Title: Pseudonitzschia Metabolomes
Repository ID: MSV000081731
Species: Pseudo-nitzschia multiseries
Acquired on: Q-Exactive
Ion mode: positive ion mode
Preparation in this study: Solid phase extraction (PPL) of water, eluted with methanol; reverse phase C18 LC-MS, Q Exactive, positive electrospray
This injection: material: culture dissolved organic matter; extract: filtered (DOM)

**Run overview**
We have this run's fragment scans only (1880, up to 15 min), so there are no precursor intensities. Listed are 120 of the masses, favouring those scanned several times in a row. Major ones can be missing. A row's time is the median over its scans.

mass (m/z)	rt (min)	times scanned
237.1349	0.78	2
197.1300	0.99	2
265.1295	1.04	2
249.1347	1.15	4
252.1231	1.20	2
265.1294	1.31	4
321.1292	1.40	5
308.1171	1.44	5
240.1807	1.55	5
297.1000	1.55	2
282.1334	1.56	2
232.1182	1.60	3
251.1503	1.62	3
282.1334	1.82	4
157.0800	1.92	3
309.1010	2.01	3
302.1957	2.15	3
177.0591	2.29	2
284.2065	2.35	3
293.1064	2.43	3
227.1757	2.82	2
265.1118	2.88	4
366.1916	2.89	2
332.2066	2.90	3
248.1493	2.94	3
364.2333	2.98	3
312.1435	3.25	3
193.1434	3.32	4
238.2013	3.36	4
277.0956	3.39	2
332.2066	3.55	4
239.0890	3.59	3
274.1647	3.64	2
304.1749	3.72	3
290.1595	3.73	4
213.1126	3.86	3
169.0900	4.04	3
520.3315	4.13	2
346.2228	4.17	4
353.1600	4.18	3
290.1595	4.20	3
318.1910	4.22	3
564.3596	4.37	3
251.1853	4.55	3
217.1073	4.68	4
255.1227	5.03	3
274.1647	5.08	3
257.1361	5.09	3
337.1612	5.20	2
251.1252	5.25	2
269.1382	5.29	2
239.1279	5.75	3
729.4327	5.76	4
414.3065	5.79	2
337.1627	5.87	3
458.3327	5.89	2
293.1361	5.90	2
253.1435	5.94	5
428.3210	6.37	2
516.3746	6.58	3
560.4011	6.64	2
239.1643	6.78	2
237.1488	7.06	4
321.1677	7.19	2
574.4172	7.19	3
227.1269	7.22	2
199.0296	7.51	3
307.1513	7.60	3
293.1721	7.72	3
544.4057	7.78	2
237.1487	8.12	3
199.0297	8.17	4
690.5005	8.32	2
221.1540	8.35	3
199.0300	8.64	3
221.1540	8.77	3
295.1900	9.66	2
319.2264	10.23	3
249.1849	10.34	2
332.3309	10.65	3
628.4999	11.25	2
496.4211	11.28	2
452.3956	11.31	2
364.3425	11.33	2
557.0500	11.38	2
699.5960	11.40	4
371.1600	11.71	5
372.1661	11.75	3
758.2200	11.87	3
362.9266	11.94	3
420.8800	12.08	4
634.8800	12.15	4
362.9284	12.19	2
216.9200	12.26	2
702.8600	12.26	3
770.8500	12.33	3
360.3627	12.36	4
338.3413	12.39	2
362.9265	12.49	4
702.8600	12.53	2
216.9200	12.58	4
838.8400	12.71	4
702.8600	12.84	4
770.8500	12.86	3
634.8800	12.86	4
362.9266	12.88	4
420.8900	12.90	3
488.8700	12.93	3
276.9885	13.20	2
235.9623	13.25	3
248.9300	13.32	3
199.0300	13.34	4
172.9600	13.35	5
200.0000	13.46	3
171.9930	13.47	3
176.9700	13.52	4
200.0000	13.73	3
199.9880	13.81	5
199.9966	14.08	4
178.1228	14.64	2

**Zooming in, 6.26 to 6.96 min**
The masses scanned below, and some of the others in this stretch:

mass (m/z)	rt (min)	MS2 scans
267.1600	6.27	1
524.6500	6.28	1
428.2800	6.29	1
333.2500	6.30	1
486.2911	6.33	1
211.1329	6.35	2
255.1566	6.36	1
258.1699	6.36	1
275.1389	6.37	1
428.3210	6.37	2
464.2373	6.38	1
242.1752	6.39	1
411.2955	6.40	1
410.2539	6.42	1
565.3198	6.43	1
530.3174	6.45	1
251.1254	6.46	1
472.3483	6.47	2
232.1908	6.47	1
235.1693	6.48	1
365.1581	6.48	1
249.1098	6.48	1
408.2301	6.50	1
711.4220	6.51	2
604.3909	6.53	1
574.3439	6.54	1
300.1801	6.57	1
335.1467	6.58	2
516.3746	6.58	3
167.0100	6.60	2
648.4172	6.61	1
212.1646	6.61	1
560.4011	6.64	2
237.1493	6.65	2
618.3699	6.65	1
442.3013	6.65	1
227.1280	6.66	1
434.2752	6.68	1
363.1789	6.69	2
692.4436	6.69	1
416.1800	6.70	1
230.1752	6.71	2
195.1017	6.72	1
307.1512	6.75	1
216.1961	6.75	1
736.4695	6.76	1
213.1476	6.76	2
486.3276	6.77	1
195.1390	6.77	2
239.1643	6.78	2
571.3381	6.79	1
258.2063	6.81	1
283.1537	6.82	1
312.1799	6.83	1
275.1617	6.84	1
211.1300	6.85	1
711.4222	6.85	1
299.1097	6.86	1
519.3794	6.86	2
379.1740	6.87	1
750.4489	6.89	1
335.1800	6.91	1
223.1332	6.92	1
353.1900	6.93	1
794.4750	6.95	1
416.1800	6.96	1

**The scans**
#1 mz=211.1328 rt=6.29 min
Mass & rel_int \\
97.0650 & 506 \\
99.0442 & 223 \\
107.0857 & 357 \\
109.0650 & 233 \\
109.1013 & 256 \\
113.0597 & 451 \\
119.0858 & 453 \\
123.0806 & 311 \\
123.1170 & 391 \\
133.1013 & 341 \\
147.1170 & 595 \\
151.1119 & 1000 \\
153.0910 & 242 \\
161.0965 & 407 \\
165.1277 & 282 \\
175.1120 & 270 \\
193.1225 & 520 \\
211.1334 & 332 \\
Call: Likely formula C12H18O3 ([M+H]+, ion C12H19O3+).
Assigned peaks:
  211.1334 C12H19O3+ (precursor)
  193.1225 C12H17O2+ (H2O lost)
  175.1120 C12H15O+ (2 H2O lost)
  165.1277 C11H17O+ (CH2O2 lost)
  161.0965 C11H13O+
  153.0910 C9H13O2+ (C3H6O lost)
  151.1119 C10H15O+ (C2H4O2 lost)
  147.1170 C11H15+ (CH2O2 + H2O lost)
  133.1013 C10H13+ (C2H6O3 lost)
  123.1170 C9H15+ (C3H4O3 lost)
  123.0806 C8H11O+ (C4H8O2 lost)
  119.0858 C9H11+ (C3H8O3 lost)
  113.0597 C6H9O2+ (C6H10O lost)
  109.1013 C8H13+ (C4H6O3 lost)
  109.0650 C7H9O+ (C5H10O2 lost)
  107.0857 C8H11+ (C4H8O3 lost)
  99.0442 C5H7O2+ (C7H12O lost)
  97.0650 C6H9O+ (C6H10O2 lost)

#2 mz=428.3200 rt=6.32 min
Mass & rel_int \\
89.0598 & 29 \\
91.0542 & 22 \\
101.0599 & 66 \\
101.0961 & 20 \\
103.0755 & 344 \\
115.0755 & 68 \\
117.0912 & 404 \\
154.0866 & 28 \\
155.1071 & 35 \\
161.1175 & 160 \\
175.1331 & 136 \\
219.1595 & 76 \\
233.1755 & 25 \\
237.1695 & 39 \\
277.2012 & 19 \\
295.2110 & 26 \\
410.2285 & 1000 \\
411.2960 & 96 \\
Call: Likely formula C20H42O8 ([M+NH4]+, ion C20H46NO8+).
Assigned peaks:
  411.2960 C20H43O8+ (NH3 lost)
  219.1595 C11H23O4+
  175.1331 C9H19O3+
  161.1175 C8H17O3+
  117.0912 C6H13O2+
  115.0755 C6H11O2+
  103.0755 C5H11O2+
  101.0599 C5H9O2+

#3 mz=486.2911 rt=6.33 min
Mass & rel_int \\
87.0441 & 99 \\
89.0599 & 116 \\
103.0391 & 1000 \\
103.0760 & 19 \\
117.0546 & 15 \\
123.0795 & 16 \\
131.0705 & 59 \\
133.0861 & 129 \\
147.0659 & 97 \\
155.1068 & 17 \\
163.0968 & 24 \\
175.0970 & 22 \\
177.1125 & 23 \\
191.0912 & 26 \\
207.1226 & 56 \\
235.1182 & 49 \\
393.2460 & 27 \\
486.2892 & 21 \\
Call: Likely formula C21H40O11 ([M+NH4]+, ion C21H44NO11+). Class: Carboxylic acids and derivatives.
Possible structures for C21H40O11 [M+NH4]+ (probability):
  C=CCOCCOCCOCCOCCOCCOCCOCCOCCOCC(=O)O, p=31%
  CC(C)(C)OC(=O)CCOCCOCCOCCOCCOCCOCCOCC(=O)O, p=5%
  something else, p=64%
Assigned peaks:
  486.2892 C21H44NO11+ (precursor)
  235.1182 C10H19O6+
  207.1226 C9H19O5+
  147.0659 C6H11O4+
  133.0861 C6H13O3+
  131.0705 C6H11O3+
  103.0391 C4H7O3+
  89.0599 C4H9O2+
  87.0441 C4H7O2+

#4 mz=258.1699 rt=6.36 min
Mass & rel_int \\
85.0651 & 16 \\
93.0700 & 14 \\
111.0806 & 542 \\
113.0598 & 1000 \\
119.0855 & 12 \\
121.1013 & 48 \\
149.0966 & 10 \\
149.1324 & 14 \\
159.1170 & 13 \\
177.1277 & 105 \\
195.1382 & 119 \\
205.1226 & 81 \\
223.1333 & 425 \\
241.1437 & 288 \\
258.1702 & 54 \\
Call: Ion formula C13H24NO4+; adduct and structure open. Class: Lactones.
Assigned peaks:
  258.1702 C13H24NO4+ (precursor)
  241.1437 C13H21O4+ (NH3 lost)
  223.1333 C13H19O3+ (H2O + NH3 lost)
  205.1226 C13H17O2+ (2 H2O + NH3 lost)
  195.1382 C12H19O2+ (CH5NO2 lost)
  177.1277 C12H17O+
  121.1013 C9H13+ (C4H11NO4 lost)
  113.0598 C6H9O2+ (C7H15NO2 lost)
  111.0806 C7H11O+ (C6H13NO3 lost)

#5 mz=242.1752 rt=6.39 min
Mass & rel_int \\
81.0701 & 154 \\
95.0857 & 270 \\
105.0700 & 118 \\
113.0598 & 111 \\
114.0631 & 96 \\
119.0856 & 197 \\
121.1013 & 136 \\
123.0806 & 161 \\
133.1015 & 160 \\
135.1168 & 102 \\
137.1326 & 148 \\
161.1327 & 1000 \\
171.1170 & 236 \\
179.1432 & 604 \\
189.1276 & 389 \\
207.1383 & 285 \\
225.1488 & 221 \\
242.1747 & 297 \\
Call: Ion formula C13H24NO3+; adduct and structure open.
Assigned peaks:
  242.1747 C13H24NO3+ (precursor)
  225.1488 C13H21O3+ (NH3 lost)
  207.1383 C13H19O2+ (H2O + NH3 lost)
  189.1276 C13H17O+ (2 H2O + NH3 lost)
  179.1432 C12H19O+ (CH5NO2 lost)
  171.1170 C13H15+
  161.1327 C12H17+
  137.1326 C10H17+ (C3H7NO3 lost)
  135.1168 C10H15+ (C3H9NO3 lost)
  133.1015 C10H13+
  123.0806 C8H11O+ (C5H13NO2 lost)
  121.1013 C9H13+ (C4H11NO3 lost)
  119.0856 C9H11+
  113.0598 C6H9O2+ (C7H15NO lost)
  105.0700 C8H9+
  95.0857 C7H11+ (C6H13NO3 lost)
  81.0701 C6H9+ (C7H15NO3 lost)

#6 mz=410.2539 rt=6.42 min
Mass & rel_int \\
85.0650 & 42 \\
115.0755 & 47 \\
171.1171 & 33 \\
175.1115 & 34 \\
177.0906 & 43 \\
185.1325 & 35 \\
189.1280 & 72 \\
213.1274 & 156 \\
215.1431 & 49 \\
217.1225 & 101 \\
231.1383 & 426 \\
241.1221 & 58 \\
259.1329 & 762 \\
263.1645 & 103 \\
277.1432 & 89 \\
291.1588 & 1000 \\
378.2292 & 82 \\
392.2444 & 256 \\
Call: Ion formula C22H36NO6+; adduct and structure open. Class: Prenol lipids.
Assigned peaks:
  392.2444 C22H34NO5+ (H2O lost)
  378.2292 C21H32NO5+ (CH4O lost)
  291.1588 C17H23O4+ (C5H13NO2 lost)
  277.1432 C16H21O4+ (C6H15NO2 lost)
  263.1645 C16H23O3+ (C6H13NO3 lost)
  231.1383 C15H19O2+ (C7H17NO4 lost)
  217.1225 C14H17O2+ (C8H19NO4 lost)
  215.1431 C15H19O+ (C7H17NO5 lost)
  213.1274 C15H17O+
  189.1280 C13H17O+
  177.0906 C11H13O2+
  115.0755 C6H11O2+
  85.0650 C5H9O+

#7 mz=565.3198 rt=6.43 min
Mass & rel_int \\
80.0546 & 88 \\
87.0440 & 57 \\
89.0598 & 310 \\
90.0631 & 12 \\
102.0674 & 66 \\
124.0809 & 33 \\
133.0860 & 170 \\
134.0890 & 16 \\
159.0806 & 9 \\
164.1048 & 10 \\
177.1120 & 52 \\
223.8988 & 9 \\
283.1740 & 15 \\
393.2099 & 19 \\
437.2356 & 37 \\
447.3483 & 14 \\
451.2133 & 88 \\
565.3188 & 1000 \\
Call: Likely formula C25H50O12 ([M+Na]+, ion C25H50NaO12+). Another ion of the same compound would help confirm this.
Assigned peaks:
  565.3188 C25H50NaO12+ (precursor)
  437.2356 C18H38NaO10+ (C7H12O2 lost)
  393.2099 C16H34NaO9+ (C9H16O3 lost)
  177.1120 C8H17O4+
  133.0860 C6H13O3+
  89.0598 C4H9O2+
  87.0440 C4H7O2+

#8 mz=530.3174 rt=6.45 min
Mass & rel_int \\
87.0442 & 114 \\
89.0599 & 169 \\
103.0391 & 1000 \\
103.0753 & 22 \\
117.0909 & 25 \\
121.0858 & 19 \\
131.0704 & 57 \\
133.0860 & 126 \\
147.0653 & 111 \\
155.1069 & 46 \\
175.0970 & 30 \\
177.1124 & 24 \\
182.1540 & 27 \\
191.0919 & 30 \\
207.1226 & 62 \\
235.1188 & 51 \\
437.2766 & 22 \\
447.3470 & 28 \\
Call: Likely formula C23H44O12 ([M+NH4]+, ion C23H48NO12+). Class: Carboxylic acids and derivatives.
Assigned peaks:
  235.1188 C10H19O6+
  207.1226 C9H19O5+
  155.1069 C9H15O2+
  147.0653 C6H11O4+
  133.0860 C6H13O3+
  131.0704 C6H11O3+
  103.0391 C4H7O3+
  89.0599 C4H9O2+
  87.0442 C4H7O2+

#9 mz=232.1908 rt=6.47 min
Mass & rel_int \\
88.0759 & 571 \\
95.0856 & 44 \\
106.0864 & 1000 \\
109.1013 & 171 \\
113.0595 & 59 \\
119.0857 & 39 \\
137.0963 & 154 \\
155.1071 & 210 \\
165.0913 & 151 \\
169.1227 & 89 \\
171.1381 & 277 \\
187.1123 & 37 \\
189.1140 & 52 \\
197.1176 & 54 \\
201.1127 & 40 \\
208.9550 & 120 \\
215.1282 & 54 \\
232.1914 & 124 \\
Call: Ion formula C12H26NO3+; adduct and structure open. Class: Fatty Acyls.
Assigned peaks:
  232.1914 C12H26NO3+ (precursor)
  171.1381 C10H19O2+ (C2H7NO lost)
  169.1227 C10H17O2+
  155.1071 C9H15O2+
  137.0963 C9H13O+
  113.0595 C6H9O2+
  109.1013 C8H13+
  106.0864 C4H12NO2+ (C8H14O lost)
  95.0856 C7H11+
  88.0759 C4H10NO+ (C8H16O2 lost)

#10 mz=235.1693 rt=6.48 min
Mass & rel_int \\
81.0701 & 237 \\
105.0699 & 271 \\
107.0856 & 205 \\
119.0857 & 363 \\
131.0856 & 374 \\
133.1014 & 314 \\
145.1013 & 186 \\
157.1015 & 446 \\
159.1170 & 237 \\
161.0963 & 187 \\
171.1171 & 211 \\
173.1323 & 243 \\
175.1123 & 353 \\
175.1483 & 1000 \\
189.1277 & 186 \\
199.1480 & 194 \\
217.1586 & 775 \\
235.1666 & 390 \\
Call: Ion formula C15H23O2+; adduct and structure open.
Assigned peaks:
  217.1586 C15H21O+ (H2O lost)
  199.1480 C15H19+ (2 H2O lost)
  189.1277 C13H17O+ (C2H6O lost)
  175.1483 C13H19+ (C2H4O2 lost)
  175.1123 C12H15O+ (C3H8O lost)
  173.1323 C13H17+ (C2H6O2 lost)
  171.1171 C13H15+
  161.0963 C11H13O+ (C4H10O lost)
  159.1170 C12H15+ (C3H8O2 lost)
  157.1015 C12H13+
  145.1013 C11H13+ (C4H10O2 lost)
  133.1014 C10H13+ (C5H10O2 lost)
  131.0856 C10H11+ (C5H12O2 lost)
  119.0857 C9H11+ (C6H12O2 lost)
  107.0856 C8H11+ (C7H12O2 lost)
  105.0699 C8H9+ (C7H14O2 lost)
  81.0701 C6H9+ (C9H14O2 lost)

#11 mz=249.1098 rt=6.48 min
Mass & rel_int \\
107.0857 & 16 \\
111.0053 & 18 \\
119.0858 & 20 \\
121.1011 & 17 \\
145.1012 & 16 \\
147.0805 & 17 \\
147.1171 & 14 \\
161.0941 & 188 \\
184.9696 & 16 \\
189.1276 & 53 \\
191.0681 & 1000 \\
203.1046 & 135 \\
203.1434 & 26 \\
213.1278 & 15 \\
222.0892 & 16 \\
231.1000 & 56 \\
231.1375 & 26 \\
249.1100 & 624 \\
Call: Likely formula C12H18O4 ([M+Na]+, ion C12H18NaO4+).
Assigned peaks:
  249.1100 C12H18NaO4+ (precursor)
  231.1000 C12H16NaO3+ (H2O lost)
  203.1046 C11H16NaO2+ (CH2O2 lost)
  191.0681 C9H12NaO3+ (C3H6O lost)
  161.0941 C9H14NaO+ (C3H4O3 lost)

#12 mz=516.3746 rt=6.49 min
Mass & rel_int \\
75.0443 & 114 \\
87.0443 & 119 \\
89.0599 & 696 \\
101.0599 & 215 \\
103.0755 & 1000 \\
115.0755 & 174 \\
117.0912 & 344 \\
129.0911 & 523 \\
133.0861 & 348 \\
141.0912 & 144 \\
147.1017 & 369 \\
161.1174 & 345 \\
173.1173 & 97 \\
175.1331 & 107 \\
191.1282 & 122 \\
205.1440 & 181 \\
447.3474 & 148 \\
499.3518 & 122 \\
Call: Likely formula C24H50O10 ([M+NH4]+, ion C24H54NO10+). Class: Organooxygen compounds.
Assigned peaks:
  205.1440 C10H21O4+
  191.1282 C9H19O4+
  175.1331 C9H19O3+
  173.1173 C9H17O3+
  161.1174 C8H17O3+
  147.1017 C7H15O3+
  141.0912 C8H13O2+
  133.0861 C6H13O3+
  129.0911 C7H13O2+
  117.0912 C6H13O2+
  115.0755 C6H11O2+
  103.0755 C5H11O2+
  101.0599 C5H9O2+
  89.0599 C4H9O2+
  87.0443 C4H7O2+
  75.0443 C3H7O2+

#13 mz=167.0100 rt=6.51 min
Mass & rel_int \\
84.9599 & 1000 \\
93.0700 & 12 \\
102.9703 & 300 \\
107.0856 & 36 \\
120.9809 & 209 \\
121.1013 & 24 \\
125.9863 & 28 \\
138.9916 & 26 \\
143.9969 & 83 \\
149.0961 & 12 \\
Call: Likely calcium adduct ion: CaC3H8N2O2Na+.

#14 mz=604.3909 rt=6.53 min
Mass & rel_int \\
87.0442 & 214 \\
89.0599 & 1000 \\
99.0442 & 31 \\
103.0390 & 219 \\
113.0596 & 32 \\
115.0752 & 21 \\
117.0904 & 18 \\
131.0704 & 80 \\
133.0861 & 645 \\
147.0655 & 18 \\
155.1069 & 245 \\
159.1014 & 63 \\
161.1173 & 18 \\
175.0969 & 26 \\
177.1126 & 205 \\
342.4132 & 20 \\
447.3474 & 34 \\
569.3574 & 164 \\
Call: Likely formula C27H54O13 ([M+NH4]+, ion C27H58NO13+).
Assigned peaks:
  177.1126 C8H17O4+
  159.1014 C8H15O3+
  155.1069 C9H15O2+
  133.0861 C6H13O3+
  131.0704 C6H11O3+
  103.0390 C4H7O3+
  89.0599 C4H9O2+
  87.0442 C4H7O2+

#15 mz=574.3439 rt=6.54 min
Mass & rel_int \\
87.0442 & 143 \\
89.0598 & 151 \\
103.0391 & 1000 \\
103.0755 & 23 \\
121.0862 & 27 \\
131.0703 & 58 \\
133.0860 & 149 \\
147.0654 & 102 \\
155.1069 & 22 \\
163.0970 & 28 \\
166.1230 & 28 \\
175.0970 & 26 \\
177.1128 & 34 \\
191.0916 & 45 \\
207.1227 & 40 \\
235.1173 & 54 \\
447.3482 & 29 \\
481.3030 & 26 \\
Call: Likely formula C25H48O13 ([M+NH4]+, ion C25H52NO13+). Class: Carboxylic acids and derivatives.
Assigned peaks:
  235.1173 C10H19O6+
  191.0916 C8H15O5+
  147.0654 C6H11O4+
  133.0860 C6H13O3+
  131.0703 C6H11O3+
  103.0391 C4H7O3+
  89.0598 C4H9O2+
  87.0442 C4H7O2+

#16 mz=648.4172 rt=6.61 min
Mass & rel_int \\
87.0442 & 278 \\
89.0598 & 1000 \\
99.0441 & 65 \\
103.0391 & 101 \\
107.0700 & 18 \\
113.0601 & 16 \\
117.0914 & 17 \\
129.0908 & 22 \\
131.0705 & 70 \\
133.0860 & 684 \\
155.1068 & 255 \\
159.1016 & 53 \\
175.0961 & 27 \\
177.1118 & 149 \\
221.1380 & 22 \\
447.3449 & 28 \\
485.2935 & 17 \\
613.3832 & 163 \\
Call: Likely formula C29H58O14 ([M+NH4]+, ion C29H62NO14+).
Possible structures for C29H58O14 [M+NH4]+ (probability):
  COC(=O)CCOCCOCCOCCOCCOCCOCCOCCOCCOCCOCCOCCOC(C)C, p=24%
  C=CCOCCOCCOCCOCCOCCOCCOCCOCCOCCOCCOCCOCCOCCO, p=20%
  CC(C)(C)OC(=O)CCOCCOCCOCCOCCOCCOCCOCCOCCOCCOCCOCCO, p=7%
  something else, p=49%
Assigned peaks:
  177.1118 C8H17O4+
  159.1016 C8H15O3+
  155.1068 C9H15O2+
  133.0860 C6H13O3+
  131.0705 C6H11O3+
  103.0391 C4H7O3+
  99.0441 C5H7O2+
  89.0598 C4H9O2+
  87.0442 C4H7O2+

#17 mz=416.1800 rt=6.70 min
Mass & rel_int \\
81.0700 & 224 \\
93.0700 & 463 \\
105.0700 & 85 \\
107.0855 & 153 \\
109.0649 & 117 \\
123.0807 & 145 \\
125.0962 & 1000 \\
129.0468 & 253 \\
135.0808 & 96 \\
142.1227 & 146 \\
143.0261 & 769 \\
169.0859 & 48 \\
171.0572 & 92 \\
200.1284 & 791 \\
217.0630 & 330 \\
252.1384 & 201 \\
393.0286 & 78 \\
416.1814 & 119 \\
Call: Formula only (level 4): C22H23F2N3O3, [M+H]+.
Assigned peaks:
  416.1814 C22H24F2N3O3+ (precursor)
  252.1384 C17H18NO+ (C5H6F2N2O2 lost)
  200.1284 C10H18NO3+
  169.0859 C9H13O3+
  142.1227 C8H16NO+
  125.0962 C8H13O+
  123.0807 C8H11O+
  109.0649 C7H9O+
  107.0855 C8H11+
  105.0700 C8H9+
  93.0700 C7H9+
  81.0700 C6H9+

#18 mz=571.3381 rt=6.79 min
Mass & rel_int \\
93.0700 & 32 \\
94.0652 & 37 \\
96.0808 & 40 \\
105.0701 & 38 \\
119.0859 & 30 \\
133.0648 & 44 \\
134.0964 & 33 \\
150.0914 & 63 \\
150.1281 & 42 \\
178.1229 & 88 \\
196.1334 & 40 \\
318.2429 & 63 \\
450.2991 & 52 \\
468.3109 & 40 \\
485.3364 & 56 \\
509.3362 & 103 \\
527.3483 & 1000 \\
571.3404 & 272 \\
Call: Likely formula C32H46N2O7 ([M+H]+, ion C32H47N2O7+).
Assigned peaks:
  571.3404 C32H47N2O7+ (precursor)
  527.3483 C31H47N2O5+ (CO2 lost)
  509.3362 C31H45N2O4+ (CH2O3 lost)
  485.3364 C29H45N2O4+ (C3H2O3 lost)
  450.2991 C29H40NO3+ (C3H7NO4 lost)
  318.2429 C20H32NO2+
  196.1334 C11H18NO2+
  178.1229 C11H16NO+
  150.1281 C10H16N+
  150.0914 C9H12NO+
  133.0648 C9H9O+

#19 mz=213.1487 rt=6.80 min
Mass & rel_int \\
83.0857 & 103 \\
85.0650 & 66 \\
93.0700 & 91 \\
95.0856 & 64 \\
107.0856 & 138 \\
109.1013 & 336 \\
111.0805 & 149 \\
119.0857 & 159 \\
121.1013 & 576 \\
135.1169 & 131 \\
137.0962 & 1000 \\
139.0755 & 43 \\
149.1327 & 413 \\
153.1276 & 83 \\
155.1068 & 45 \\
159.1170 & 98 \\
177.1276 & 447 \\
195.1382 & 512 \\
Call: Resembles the [M+H]+ spectrum of gamma-Decalactone (CCCCCCC1CCC(=O)O1, m/z 171.1380); the precursor differs by +C2H2O. That gives C12H20O3 ([M+H]+). The link is tentative.
Assigned peaks:
  195.1382 C12H19O2+ (H2O lost)
  177.1276 C12H17O+ (2 H2O lost)
  155.1068 C9H15O2+ (C3H6O lost)
  153.1276 C10H17O+ (C2H4O2 lost)
  139.0755 C8H11O2+ (C4H10O lost)
  137.0962 C9H13O+ (C3H8O2 lost)
  135.1169 C10H15+ (C2H6O3 lost)
  119.0857 C9H11+
  111.0805 C7H11O+ (C5H10O2 lost)
  109.1013 C8H13+ (C4H8O3 lost)
  107.0856 C8H11+ (C4H10O3 lost)
  95.0856 C7H11+ (C5H10O3 lost)
  93.0700 C7H9+ (C5H12O3 lost)
  85.0650 C5H9O+ (C7H12O2 lost)
  83.0857 C6H11+ (C6H10O3 lost)

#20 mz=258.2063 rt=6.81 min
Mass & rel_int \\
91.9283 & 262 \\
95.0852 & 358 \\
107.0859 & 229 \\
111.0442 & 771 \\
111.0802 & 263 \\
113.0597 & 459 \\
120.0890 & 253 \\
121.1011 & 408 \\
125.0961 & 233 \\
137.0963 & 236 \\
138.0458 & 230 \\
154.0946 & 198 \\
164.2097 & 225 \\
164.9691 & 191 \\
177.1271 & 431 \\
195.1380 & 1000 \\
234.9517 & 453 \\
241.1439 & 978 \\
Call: Tentative composition C14H28NO3+.
Assigned peaks:
  195.1380 C12H19O2+
  177.1271 C12H17O+
  137.0963 C9H13O+
  125.0961 C8H13O+ (C6H15NO2 lost)
  121.1011 C9H13+
  113.0597 C6H9O2+ (C8H19NO lost)
  111.0802 C7H11O+ (C7H17NO2 lost)
  111.0442 C6H7O2+
  107.0859 C8H11+
  95.0852 C7H11+ (C7H17NO3 lost)

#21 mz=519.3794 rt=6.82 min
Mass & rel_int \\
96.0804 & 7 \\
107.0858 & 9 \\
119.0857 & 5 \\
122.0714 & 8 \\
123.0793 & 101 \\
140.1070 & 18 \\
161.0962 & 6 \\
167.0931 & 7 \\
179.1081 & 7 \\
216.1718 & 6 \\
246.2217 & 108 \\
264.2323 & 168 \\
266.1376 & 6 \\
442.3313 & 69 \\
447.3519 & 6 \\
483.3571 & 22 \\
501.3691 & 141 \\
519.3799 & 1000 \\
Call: Ion formula C30H51N2O5+; adduct and structure open.
Assigned peaks:
  519.3799 C30H51N2O5+ (precursor)
  501.3691 C30H49N2O4+ (H2O lost)
  483.3571 C30H47N2O3+ (2 H2O lost)
  442.3313 C28H44NO3+ (C2H7NO2 lost)
  264.2323 C17H30NO+
  246.2217 C17H28N+
  140.1070 C8H14NO+
  107.0858 C8H11+
  96.0804 C6H10N+

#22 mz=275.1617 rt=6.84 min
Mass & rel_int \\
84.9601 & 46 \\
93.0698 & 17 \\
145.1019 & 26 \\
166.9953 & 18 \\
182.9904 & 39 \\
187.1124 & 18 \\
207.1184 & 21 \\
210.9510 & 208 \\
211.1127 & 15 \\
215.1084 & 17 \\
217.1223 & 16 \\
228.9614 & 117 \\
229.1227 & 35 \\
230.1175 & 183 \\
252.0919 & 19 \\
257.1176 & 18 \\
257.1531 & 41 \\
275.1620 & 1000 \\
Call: Tentative composition C15H24NaO3+. A better scan would help confirm this.

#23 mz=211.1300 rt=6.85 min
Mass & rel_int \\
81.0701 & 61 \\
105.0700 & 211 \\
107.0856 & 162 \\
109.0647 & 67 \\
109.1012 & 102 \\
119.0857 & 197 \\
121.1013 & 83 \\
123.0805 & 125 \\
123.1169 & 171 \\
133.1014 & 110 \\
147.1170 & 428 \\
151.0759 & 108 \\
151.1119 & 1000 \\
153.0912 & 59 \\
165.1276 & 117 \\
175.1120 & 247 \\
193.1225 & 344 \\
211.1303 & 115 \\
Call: Ion formula C12H19O3+; adduct and structure open.
Assigned peaks:
  193.1225 C12H17O2+ (H2O lost)
  175.1120 C12H15O+ (2 H2O lost)
  165.1276 C11H17O+ (CH2O2 lost)
  153.0912 C9H13O2+ (C3H6O lost)
  151.1119 C10H15O+ (C2H4O2 lost)
  151.0759 C9H11O2+ (C3H8O lost)
  147.1170 C11H15+ (CH2O2 + H2O lost)
  133.1014 C10H13+ (C2H6O3 lost)
  123.1169 C9H15+ (C3H4O3 lost)
  123.0805 C8H11O+ (C4H8O2 lost)
  121.1013 C9H13+ (C3H6O3 lost)
  119.0857 C9H11+ (C3H8O3 lost)
  109.1012 C8H13+ (C4H6O3 lost)
  109.0647 C7H9O+ (C5H10O2 lost)
  107.0856 C8H11+ (C4H8O3 lost)
  105.0700 C8H9+ (C4H10O3 lost)
  81.0701 C6H9+ (C6H10O3 lost)

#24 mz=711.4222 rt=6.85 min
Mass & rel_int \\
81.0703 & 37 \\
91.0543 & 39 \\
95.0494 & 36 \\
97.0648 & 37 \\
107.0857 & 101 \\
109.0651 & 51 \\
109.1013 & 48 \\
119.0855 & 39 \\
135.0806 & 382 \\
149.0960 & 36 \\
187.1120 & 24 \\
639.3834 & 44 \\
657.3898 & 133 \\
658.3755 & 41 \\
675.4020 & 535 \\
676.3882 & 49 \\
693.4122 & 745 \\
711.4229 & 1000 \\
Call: Tentative composition C40H59N2O9+.
Assigned peaks:
  711.4229 C40H59N2O9+ (precursor)
  693.4122 C40H57N2O8+ (H2O lost)
  676.3882 C40H54NO8+ (H2O + NH3 lost)
  675.4020 C40H55N2O7+ (2 H2O lost)
  658.3755 C40H52NO7+ (2 H2O + NH3 lost)
  657.3898 C40H53N2O6+ (3 H2O lost)
  149.0960 C10H13O+
  135.0806 C9H11O+
  119.0855 C9H11+
  109.1013 C8H13+
  109.0651 C7H9O+
  107.0857 C8H11+
  97.0648 C6H9O+
  95.0494 C6H7O+
  91.0543 C7H7+
  81.0703 C6H9+

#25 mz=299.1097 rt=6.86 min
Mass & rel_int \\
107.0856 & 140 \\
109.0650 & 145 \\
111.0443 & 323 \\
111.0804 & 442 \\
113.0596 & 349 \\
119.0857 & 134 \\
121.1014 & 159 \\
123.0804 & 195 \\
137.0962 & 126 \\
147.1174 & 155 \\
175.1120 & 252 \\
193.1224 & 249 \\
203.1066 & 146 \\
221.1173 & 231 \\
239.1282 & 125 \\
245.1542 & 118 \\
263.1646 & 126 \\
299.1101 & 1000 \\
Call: Tentative composition C12H20NaO7+. Another ion of the same compound would help confirm this.
Assigned peaks:
  299.1101 C12H20NaO7+ (precursor)
  147.1174 C11H15+
  137.0962 C9H13O+ (C3H7NaO6 lost)
  123.0804 C8H11O+ (C4H9NaO6 lost)
  121.1014 C9H13+ (C3H7NaO7 lost)
  119.0857 C9H11+
  113.0596 C6H9O2+ (C6H11NaO5 lost)
  111.0804 C7H11O+ (C5H9NaO6 lost)
  111.0443 C6H7O2+ (C6H13NaO5 lost)
  109.0650 C7H9O+ (C5H11NaO6 lost)
  107.0856 C8H11+ (C4H9NaO7 lost)

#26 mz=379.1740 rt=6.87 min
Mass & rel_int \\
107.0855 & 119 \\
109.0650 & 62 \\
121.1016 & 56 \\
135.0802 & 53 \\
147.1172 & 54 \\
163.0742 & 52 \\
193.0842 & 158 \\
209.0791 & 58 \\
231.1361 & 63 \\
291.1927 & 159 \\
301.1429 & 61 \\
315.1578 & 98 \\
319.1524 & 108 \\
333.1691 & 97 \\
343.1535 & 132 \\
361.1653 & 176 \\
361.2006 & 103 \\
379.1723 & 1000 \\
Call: Precursor loses 2 H2O to 343.1535, CH2O2 to 333.1691, C2H4O2 to 319.1524, CH2O2 + H2O to 315.1578. Small ions: 147.1172 C11H15+, 121.1016 C9H13+, 109.0650 C7H9O+, 107.0855 C8H11+.

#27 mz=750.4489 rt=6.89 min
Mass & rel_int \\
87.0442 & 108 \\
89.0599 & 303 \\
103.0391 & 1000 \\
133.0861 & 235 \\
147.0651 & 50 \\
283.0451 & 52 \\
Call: Ranked ion formulas (unconfirmed): C33H68NO17+, score 0.57. Top candidate: [M+NH4]+ of C33H64O17. Assuming C33H68NO17+: peaks explained: 283.0451 C12H11O8+, 147.0651 C6H11O4+, 133.0861 C6H13O3+, 103.0391 C4H7O3+, 89.0599 C4H9O2+, 87.0442 C4H7O2+.

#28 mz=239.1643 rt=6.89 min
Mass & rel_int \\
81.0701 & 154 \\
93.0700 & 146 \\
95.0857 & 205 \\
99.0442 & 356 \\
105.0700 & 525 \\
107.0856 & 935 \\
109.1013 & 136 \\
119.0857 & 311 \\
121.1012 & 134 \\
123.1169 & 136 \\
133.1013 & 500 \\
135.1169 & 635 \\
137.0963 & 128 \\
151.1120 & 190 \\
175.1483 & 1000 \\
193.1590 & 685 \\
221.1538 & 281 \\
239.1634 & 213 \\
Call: Likely formula C14H22O3 ([M+H]+, ion C14H23O3+).
Assigned peaks:
  239.1634 C14H23O3+ (precursor)
  221.1538 C14H21O2+ (H2O lost)
  193.1590 C13H21O+ (CH2O2 lost)
  175.1483 C13H19+ (CH2O2 + H2O lost)
  151.1120 C10H15O+ (C4H8O2 lost)
  137.0963 C9H13O+ (C5H10O2 lost)
  135.1169 C10H15+ (C4H8O3 lost)
  133.1013 C10H13+ (C4H10O3 lost)
  123.1169 C9H15+ (C5H8O3 lost)
  121.1012 C9H13+ (C5H10O3 lost)
  119.0857 C9H11+ (C5H12O3 lost)
  109.1013 C8H13+ (C6H10O3 lost)
  107.0856 C8H11+ (C6H12O3 lost)
  105.0700 C8H9+ (C6H14O3 lost)
  99.0442 C5H7O2+ (C9H16O lost)
  95.0857 C7H11+ (C7H12O3 lost)
  93.0700 C7H9+ (C7H14O3 lost)
  81.0701 C6H9+ (C8H14O3 lost)

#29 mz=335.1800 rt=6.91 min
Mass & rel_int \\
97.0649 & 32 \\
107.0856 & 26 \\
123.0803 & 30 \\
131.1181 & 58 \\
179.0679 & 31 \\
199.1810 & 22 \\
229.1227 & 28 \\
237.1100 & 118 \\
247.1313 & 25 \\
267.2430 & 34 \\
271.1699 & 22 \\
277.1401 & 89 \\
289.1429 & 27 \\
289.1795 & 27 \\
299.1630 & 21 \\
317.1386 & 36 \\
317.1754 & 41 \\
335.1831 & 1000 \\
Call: Small ions: 131.1181 C6H15N2O+, 107.0856 C8H11+, 97.0649 C6H9O+.

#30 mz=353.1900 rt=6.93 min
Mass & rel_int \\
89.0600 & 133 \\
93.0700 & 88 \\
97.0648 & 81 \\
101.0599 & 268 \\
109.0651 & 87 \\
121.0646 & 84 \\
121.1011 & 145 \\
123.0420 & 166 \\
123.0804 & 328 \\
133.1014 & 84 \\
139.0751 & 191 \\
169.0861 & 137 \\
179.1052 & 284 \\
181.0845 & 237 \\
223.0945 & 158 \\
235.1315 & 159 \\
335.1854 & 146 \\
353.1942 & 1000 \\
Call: Small ions: 133.1014 C10H13+, 123.0804 C8H11O+, 121.1011 C9H13+, 109.0651 C7H9O+, 101.0599 C5H9O2+, 97.0648 C6H9O+, 93.0700 C7H9+, 89.0600 C4H9O2+. Often a marker: 89.0600 (polyethylene glycol unit); isomers are possible.

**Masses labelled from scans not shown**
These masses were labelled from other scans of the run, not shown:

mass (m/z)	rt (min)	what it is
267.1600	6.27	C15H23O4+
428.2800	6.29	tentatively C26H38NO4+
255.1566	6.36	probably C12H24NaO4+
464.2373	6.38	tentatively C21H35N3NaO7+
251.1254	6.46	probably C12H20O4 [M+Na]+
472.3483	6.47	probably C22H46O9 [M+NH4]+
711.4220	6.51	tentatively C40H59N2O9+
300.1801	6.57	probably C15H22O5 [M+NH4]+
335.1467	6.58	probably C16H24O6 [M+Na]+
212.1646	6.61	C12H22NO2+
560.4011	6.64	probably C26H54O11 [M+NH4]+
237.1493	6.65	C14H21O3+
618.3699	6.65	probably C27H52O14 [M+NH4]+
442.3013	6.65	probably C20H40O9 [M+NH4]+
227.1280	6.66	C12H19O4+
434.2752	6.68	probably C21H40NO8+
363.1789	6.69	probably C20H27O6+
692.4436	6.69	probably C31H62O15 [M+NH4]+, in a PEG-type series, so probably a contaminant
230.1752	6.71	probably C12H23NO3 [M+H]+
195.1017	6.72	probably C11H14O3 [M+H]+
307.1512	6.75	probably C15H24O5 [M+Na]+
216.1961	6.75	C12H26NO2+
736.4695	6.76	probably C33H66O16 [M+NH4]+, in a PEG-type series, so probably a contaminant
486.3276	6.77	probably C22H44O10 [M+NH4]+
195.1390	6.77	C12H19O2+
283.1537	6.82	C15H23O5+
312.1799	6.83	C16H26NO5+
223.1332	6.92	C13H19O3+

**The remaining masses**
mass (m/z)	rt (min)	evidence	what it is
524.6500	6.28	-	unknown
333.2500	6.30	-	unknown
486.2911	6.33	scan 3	probably C21H40O11 [M+NH4]+
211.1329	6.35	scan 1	probably C12H18O3 [M+H]+
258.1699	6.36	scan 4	C13H24NO4+
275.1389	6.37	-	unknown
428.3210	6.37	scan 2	probably C20H42O8 [M+NH4]+
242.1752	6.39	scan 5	C13H24NO3+
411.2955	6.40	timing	probably [M+H]+ of the molecule that gives 428.3210 (C20H42O8)
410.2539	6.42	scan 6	C22H36NO6+
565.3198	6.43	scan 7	probably C25H50O12 [M+Na]+
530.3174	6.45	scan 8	probably C23H44O12 [M+NH4]+
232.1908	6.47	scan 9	C12H26NO3+
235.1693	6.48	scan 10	C15H23O2+
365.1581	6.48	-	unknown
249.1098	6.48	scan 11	probably C12H18O4 [M+Na]+
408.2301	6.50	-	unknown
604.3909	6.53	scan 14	probably C27H54O13 [M+NH4]+, in a PEG-type series, so probably a contaminant
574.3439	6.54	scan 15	probably C25H48O13 [M+NH4]+
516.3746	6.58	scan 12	probably C24H50O10 [M+NH4]+
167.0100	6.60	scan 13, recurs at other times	probably a calcium adduct ion (perhaps background, or a peak's tail)
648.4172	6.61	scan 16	probably C29H58O14 [M+NH4]+, in a PEG-type series, so probably a contaminant
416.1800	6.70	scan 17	probably C22H23F2N3O3 [M+H]+
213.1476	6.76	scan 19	probably C12H20O3 [M+H]+
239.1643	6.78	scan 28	probably C14H22O3 [M+H]+
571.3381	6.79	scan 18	probably C32H46N2O7 [M+H]+
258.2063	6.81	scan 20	tentatively C14H28NO3+
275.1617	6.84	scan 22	tentatively C15H24NaO3+
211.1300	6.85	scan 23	C12H19O3+
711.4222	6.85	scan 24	tentatively C40H59N2O9+
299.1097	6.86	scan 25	tentatively C12H20NaO7+
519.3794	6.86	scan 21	C30H51N2O5+
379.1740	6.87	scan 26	unknown
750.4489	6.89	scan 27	unknown
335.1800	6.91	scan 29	unknown
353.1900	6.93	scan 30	unknown
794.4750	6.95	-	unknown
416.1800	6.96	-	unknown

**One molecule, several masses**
- At 6.37 min, 2 masses probably come from one molecule, C20H42O8: 428.3210 [M+NH4]+ and 411.2955 [M+H]+.